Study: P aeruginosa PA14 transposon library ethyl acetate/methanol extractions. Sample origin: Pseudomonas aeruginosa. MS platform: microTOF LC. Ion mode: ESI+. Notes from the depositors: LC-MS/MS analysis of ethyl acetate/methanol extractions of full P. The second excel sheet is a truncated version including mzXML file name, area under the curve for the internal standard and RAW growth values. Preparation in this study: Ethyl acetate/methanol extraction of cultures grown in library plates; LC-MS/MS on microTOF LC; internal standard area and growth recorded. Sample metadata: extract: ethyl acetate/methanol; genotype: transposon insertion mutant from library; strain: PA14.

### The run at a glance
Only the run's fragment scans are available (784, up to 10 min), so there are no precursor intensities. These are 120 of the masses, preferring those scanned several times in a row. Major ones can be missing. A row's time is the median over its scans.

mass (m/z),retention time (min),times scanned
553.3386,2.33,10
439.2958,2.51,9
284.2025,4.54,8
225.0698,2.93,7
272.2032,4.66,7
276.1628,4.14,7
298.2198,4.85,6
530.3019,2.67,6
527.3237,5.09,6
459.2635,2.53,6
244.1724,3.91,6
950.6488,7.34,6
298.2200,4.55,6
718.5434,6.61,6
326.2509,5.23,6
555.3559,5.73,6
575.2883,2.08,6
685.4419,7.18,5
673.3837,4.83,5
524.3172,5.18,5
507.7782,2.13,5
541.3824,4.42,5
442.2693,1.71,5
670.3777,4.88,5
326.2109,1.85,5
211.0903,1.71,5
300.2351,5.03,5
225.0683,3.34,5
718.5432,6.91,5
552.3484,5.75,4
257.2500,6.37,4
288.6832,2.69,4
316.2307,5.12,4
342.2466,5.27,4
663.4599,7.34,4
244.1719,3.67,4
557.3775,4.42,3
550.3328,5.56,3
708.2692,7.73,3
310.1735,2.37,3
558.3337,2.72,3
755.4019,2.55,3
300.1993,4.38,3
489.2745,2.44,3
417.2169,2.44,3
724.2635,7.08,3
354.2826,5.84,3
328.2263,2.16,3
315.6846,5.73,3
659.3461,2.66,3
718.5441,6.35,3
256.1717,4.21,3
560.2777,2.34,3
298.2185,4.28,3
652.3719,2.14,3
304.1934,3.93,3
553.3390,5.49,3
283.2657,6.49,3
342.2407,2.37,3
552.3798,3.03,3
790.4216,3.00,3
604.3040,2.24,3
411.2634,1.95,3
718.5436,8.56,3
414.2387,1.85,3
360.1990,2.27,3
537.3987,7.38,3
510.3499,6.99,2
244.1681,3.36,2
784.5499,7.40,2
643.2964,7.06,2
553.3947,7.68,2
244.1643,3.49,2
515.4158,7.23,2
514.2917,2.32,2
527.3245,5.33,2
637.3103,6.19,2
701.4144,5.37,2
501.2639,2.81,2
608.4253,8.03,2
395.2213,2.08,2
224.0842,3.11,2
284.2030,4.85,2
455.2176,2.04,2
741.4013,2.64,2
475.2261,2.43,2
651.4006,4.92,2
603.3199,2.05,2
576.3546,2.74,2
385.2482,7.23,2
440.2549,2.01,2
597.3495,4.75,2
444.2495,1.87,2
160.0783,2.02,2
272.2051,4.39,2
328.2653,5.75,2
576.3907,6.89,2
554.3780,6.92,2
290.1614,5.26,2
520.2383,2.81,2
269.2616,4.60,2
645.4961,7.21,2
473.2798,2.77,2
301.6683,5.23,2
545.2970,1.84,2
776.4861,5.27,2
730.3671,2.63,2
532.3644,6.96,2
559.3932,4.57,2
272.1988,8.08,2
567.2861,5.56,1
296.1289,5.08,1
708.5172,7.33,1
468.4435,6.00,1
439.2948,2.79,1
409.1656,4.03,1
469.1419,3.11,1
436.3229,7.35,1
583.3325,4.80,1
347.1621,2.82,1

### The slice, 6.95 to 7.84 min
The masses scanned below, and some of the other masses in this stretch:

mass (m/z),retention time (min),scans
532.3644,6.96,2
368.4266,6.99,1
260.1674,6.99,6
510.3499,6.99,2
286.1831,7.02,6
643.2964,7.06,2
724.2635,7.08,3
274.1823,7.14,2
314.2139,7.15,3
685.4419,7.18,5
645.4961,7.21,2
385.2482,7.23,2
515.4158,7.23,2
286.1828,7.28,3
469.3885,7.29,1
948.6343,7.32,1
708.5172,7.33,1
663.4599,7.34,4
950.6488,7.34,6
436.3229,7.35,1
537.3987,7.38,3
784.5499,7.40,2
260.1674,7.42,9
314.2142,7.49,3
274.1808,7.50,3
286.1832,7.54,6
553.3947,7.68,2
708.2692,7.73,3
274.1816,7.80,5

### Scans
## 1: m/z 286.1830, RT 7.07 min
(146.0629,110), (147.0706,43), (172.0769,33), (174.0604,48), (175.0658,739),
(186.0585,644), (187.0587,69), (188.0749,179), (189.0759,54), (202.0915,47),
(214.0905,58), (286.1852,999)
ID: Likely calcium adduct ion: CaC15H29NNa+. (p = 0.79)

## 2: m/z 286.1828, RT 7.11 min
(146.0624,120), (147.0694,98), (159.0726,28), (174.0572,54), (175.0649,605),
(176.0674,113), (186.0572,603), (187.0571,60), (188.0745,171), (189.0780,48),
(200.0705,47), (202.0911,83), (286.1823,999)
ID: Ion C18H24NO2+, likely [M+H]+ of C18H23NO2; structure open. Much of the strong signal is not assigned to this ion.

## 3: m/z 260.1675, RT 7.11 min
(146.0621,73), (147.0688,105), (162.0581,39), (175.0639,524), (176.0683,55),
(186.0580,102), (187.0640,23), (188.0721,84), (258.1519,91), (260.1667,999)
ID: [M+H]+ of C16H21NO2; best candidate, uncertain: 2-heptyl-3-hydroxy-4(1H)-Quinolone, CCCCCCCc1nc2ccccc2c(O)c1O. (p = 0.53).
Peaks:
  260.1667 C16H22NO2+ (precursor)
  188.0721 C11H10NO2+ (C5H12 lost)
Structure candidates for C16H21NO2 [M+H]+, most likely first:
  2-heptyl-3-hydroxy-4(1H)-Quinolone, CCCCCCCc1nc2ccccc2c(O)c1O: 0.53
  none of these: 0.47

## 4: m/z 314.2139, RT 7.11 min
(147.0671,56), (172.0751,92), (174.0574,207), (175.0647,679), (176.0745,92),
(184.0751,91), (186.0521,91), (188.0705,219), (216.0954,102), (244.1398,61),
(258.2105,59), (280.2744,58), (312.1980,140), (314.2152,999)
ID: Ion C20H28NO2+, likely [M+H]+ of C20H27NO2; structure open. (p = 0.78). Likely class: Quinolines and derivatives.
Peaks:
  188.0705 C11H10NO2+
  184.0751 C12H10NO+
  172.0751 C11H10NO+
Structure candidates for C20H27NO2 [M+H]+, most likely first:
  1-methoxy-3-methyl-2-[(E)-non-2-enyl]quinolin-4-one, CCCCCCC=CCc1c(C)c(=O)c2ccccc2n1OC: 0.18
  1-hydroxy-2-[(Z)-undec-4-enyl]quinolin-4-one, CCCCCCC=CCCCc1cc(=O)c2ccccc2n1O: 0.15
  2-((Z)-undec-4'-enyl)-4-hydroxyquinoline N-oxide, CCCCCCC=CCCCc1cc(O)c2ccccc2[n+]1[O-]: 0.04
  none of these: 0.63

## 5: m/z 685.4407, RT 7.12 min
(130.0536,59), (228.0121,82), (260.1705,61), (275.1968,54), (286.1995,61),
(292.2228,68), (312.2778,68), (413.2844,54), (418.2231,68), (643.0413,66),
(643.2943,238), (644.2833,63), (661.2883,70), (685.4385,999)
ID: Tentative composition C42H63NaO4P+. This ion alone may not settle the call.

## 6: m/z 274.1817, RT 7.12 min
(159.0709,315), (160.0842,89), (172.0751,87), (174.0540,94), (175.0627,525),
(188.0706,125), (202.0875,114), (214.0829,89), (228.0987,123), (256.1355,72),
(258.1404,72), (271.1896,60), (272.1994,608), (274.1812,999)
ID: Likely calcium adduct ion: CaC14H29NNa+. (p = 0.69)

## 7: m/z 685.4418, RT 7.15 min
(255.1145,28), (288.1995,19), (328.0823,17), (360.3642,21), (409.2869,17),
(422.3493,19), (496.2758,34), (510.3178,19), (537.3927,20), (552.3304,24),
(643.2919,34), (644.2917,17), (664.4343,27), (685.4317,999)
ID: Tentative composition C42H63NaO4P+. This ion alone may not settle the call.

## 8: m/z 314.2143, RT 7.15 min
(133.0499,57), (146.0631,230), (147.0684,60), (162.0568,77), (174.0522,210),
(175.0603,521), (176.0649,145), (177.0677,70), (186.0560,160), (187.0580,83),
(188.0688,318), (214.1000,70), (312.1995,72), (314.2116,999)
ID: Ion C20H28NO2+, likely [M+H]+ of C20H27NO2; structure open.

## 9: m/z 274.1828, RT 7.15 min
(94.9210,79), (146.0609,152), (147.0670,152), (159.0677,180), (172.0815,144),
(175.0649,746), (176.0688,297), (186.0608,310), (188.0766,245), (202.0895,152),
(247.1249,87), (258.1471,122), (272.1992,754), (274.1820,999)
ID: Tentative composition C17H24NO2+. This scan alone may not settle the call. Much of the strong signal is not assigned to this ion.

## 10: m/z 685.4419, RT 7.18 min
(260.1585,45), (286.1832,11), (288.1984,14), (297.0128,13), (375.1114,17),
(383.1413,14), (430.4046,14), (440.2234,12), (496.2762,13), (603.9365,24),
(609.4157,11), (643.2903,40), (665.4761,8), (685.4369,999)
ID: Tentative composition C42H63NaO4P+. This ion alone may not settle the call. (p = 0.56)

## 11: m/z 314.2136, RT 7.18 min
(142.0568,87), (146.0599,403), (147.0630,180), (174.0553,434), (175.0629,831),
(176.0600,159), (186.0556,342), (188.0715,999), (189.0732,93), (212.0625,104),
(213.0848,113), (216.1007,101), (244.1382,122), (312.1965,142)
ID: Reads as metal adduct ion. (p = 0.77)

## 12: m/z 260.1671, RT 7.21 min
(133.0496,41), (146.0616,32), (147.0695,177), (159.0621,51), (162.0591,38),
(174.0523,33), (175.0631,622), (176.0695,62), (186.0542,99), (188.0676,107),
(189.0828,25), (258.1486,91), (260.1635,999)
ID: Ion C16H22NO2+, likely [M+H]+ of C16H21NO2; structure open. This scan alone may not settle the call. (p = 0.73).
Peaks:
  260.1635 C16H22NO2+ (precursor)
  176.0695 C10H10NO2+ (C6H12 lost)
  146.0616 C9H8NO+
Structure candidates for C16H21NO2 [M+H]+, most likely first:
  2-heptyl-3-hydroxy-4(1H)-Quinolone, CCCCCCCc1nc2ccccc2c(O)c1O: 0.18
  none of these: 0.82

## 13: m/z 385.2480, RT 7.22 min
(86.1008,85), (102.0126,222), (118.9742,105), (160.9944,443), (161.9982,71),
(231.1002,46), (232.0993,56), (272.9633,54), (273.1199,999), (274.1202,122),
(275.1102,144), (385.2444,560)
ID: Ion C19H37N4S2+, likely [M+H]+ of C19H36N4S2; structure open. (p = 0.70).
Peaks:
  385.2444 C19H37N4S2+ (precursor)
  273.1199 C11H21N4S2+
  231.1002 C10H19N2S2+
  118.9742 C2H3N2S2+
Structure candidates for C19H36N4S2 [M+H]+, most likely first:
  6-(dioctylamino)-1H-1,3,5-triazine-2,4-dithione, CCCCCCCCN(CCCCCCCC)c1nc(=S)[nH]c(=S)[nH]1: 0.10
  6-[bis(2-ethylhexyl)amino]-1H-1,3,5-triazine-2,4-dithione, CCCCC(CC)CN(CC(CC)CCCC)c1nc(=S)[nH]c(=S)[nH]1: 0.06
  none of these: 0.84

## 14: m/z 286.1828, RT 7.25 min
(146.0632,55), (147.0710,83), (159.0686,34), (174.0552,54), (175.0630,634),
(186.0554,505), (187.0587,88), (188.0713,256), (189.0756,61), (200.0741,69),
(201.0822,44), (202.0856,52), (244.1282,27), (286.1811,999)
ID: Likely calcium adduct ion: CaC15H29NNa+. (p = 0.79)

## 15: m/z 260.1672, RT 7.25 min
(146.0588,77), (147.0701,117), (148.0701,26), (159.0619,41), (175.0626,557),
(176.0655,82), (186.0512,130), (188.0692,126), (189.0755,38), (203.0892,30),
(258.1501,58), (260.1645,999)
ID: Ion C16H22NO2+, likely [M+H]+ of C16H21NO2; structure open. (p = 0.77).
Peaks:
  260.1645 C16H22NO2+ (precursor)
  188.0692 C11H10NO2+ (C5H12 lost)
  146.0588 C9H8NO+
Structure candidates for C16H21NO2 [M+H]+, most likely first:
  2-heptyl-3-hydroxy-4(1H)-Quinolone, CCCCCCCc1nc2ccccc2c(O)c1O: 0.38
  none of these: 0.62

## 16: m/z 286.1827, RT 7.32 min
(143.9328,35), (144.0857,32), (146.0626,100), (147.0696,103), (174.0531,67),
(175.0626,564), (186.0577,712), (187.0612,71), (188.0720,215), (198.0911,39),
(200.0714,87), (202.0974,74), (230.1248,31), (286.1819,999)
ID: Likely calcium adduct ion: CaC15H29NNa+. (p = 0.79)

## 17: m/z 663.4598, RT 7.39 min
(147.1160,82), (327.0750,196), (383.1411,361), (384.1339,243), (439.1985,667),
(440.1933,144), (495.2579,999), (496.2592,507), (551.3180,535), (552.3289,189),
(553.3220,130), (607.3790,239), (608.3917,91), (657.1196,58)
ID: Tentative composition C42H64O4P+. This scan alone may not settle the call. Much of the strong signal is not assigned to this ion.

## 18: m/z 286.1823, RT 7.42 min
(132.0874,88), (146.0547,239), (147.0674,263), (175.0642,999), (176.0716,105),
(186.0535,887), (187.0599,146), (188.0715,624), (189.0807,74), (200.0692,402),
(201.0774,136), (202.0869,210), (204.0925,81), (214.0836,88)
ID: Likely calcium adduct ion: CaC15H29NNa+. (p = 0.79)

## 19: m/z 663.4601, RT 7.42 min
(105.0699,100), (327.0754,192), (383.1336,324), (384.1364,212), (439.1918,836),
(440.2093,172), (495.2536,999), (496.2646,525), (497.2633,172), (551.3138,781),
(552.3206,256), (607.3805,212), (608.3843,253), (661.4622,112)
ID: Tentative composition C42H64O4P+. This scan alone may not settle the call. Much of the strong signal is not assigned to this ion.

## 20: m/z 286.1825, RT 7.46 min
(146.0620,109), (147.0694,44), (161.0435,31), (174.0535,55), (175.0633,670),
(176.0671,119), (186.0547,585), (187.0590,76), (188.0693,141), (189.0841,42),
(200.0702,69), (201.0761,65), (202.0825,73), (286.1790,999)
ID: Likely calcium adduct ion: CaC15H29NNa+. (p = 0.79)

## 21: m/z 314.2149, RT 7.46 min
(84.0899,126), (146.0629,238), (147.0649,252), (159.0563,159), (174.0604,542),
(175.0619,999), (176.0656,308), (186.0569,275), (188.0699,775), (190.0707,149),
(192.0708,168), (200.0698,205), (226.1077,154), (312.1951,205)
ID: Tentative composition C20H28NO2+.

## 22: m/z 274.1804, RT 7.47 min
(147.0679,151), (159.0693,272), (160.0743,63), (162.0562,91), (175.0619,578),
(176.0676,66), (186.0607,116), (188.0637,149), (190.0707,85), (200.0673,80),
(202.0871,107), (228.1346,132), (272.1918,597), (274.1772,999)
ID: Tentative composition C17H24NO2+.

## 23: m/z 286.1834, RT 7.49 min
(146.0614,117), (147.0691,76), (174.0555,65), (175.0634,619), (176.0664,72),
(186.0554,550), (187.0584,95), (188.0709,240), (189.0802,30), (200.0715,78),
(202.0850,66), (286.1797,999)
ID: Likely calcium adduct ion: CaC15H29NNa+. (p = 0.79)

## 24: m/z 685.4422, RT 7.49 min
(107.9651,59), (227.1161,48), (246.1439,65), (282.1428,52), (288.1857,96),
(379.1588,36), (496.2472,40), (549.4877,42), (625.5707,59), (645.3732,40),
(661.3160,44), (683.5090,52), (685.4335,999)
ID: Tentative composition C42H63NaO4P+. This ion alone may not settle the call.

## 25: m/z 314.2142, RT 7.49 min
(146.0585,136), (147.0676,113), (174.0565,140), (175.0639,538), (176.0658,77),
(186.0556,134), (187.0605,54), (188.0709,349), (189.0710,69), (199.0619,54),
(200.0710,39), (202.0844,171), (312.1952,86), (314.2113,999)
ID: Reads as metal adduct ion. (p = 0.77)

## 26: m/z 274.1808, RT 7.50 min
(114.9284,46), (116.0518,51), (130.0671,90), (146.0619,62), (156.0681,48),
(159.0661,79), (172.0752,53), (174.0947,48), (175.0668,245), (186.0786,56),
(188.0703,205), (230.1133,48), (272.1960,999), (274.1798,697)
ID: Tentative composition C17H24NO2+. This scan alone may not settle the call. Much of the strong signal is not assigned to this ion.

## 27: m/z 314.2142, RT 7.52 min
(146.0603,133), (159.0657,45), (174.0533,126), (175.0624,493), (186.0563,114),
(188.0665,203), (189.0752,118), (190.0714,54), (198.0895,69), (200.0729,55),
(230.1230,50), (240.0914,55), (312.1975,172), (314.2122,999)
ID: Reads as metal adduct ion. (p = 0.77)

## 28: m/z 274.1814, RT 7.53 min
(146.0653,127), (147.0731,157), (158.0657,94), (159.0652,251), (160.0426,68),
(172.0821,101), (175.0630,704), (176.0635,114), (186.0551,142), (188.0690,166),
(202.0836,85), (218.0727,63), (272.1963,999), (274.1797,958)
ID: Likely calcium adduct ion: CaC14H29NNa+. (p = 0.69)

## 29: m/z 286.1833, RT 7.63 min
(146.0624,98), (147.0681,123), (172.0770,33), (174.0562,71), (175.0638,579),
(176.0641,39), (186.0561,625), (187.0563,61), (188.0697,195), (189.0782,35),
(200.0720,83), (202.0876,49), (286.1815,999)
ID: Likely calcium adduct ion: CaC15H29NNa+. (p = 0.79)

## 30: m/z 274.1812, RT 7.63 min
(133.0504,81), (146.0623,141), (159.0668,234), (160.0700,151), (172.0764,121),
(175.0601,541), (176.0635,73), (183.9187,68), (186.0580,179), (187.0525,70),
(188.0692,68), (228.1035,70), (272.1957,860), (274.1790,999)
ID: Tentative composition C17H24NO2+. This scan alone may not settle the call. Much of the strong signal is not assigned to this ion.

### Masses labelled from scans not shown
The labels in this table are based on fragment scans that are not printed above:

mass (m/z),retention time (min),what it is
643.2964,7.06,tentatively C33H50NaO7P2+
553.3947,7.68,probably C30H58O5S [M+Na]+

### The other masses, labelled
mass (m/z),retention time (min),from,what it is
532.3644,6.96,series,"likely a PEG-type polymer or detergent, in a series with steps of C2H4O"
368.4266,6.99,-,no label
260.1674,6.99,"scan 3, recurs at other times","tentatively 2-heptyl-3-hydroxy-4(1H)-Quinolone, C16H21NO2 [M+H]+ (perhaps background, or a peak's tail)"
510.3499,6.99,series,"likely a PEG-type polymer or detergent, in a series with steps of C2H4O"
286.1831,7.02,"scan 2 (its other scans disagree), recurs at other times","probably C18H23NO2 [M+H]+ (the spectrum may be mixed) (perhaps background, or a peak's tail)"
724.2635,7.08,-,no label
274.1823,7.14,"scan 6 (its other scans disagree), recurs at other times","probably a calcium adduct ion (perhaps background, or a peak's tail)"
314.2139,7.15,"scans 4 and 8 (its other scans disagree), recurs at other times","probably C20H27NO2 [M+H]+ (perhaps background, or a peak's tail)"
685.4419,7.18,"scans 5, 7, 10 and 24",tentatively C42H63NaO4P+
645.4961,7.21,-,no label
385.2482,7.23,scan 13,probably C19H36N4S2 [M+H]+
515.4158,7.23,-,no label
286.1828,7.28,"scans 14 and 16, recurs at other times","probably a calcium adduct ion (perhaps background, or a peak's tail)"
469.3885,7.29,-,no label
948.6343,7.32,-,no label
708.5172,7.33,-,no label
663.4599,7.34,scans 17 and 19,tentatively C42H64O4P+ (the spectrum may be mixed)
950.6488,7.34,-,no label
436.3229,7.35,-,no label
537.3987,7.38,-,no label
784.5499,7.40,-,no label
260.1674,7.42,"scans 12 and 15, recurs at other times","probably C16H21NO2 [M+H]+ (perhaps background, or a peak's tail)"
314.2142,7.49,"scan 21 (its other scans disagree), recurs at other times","tentatively C20H28NO2+ (perhaps background, or a peak's tail)"
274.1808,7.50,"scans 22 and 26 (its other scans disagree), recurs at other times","tentatively C17H24NO2+ (perhaps background, or a peak's tail)"
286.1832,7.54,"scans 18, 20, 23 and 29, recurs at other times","probably a calcium adduct ion (perhaps background, or a peak's tail)"
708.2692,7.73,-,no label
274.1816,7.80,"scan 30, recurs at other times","tentatively C17H24NO2+ (the spectrum may be mixed) (perhaps background, or a peak's tail)"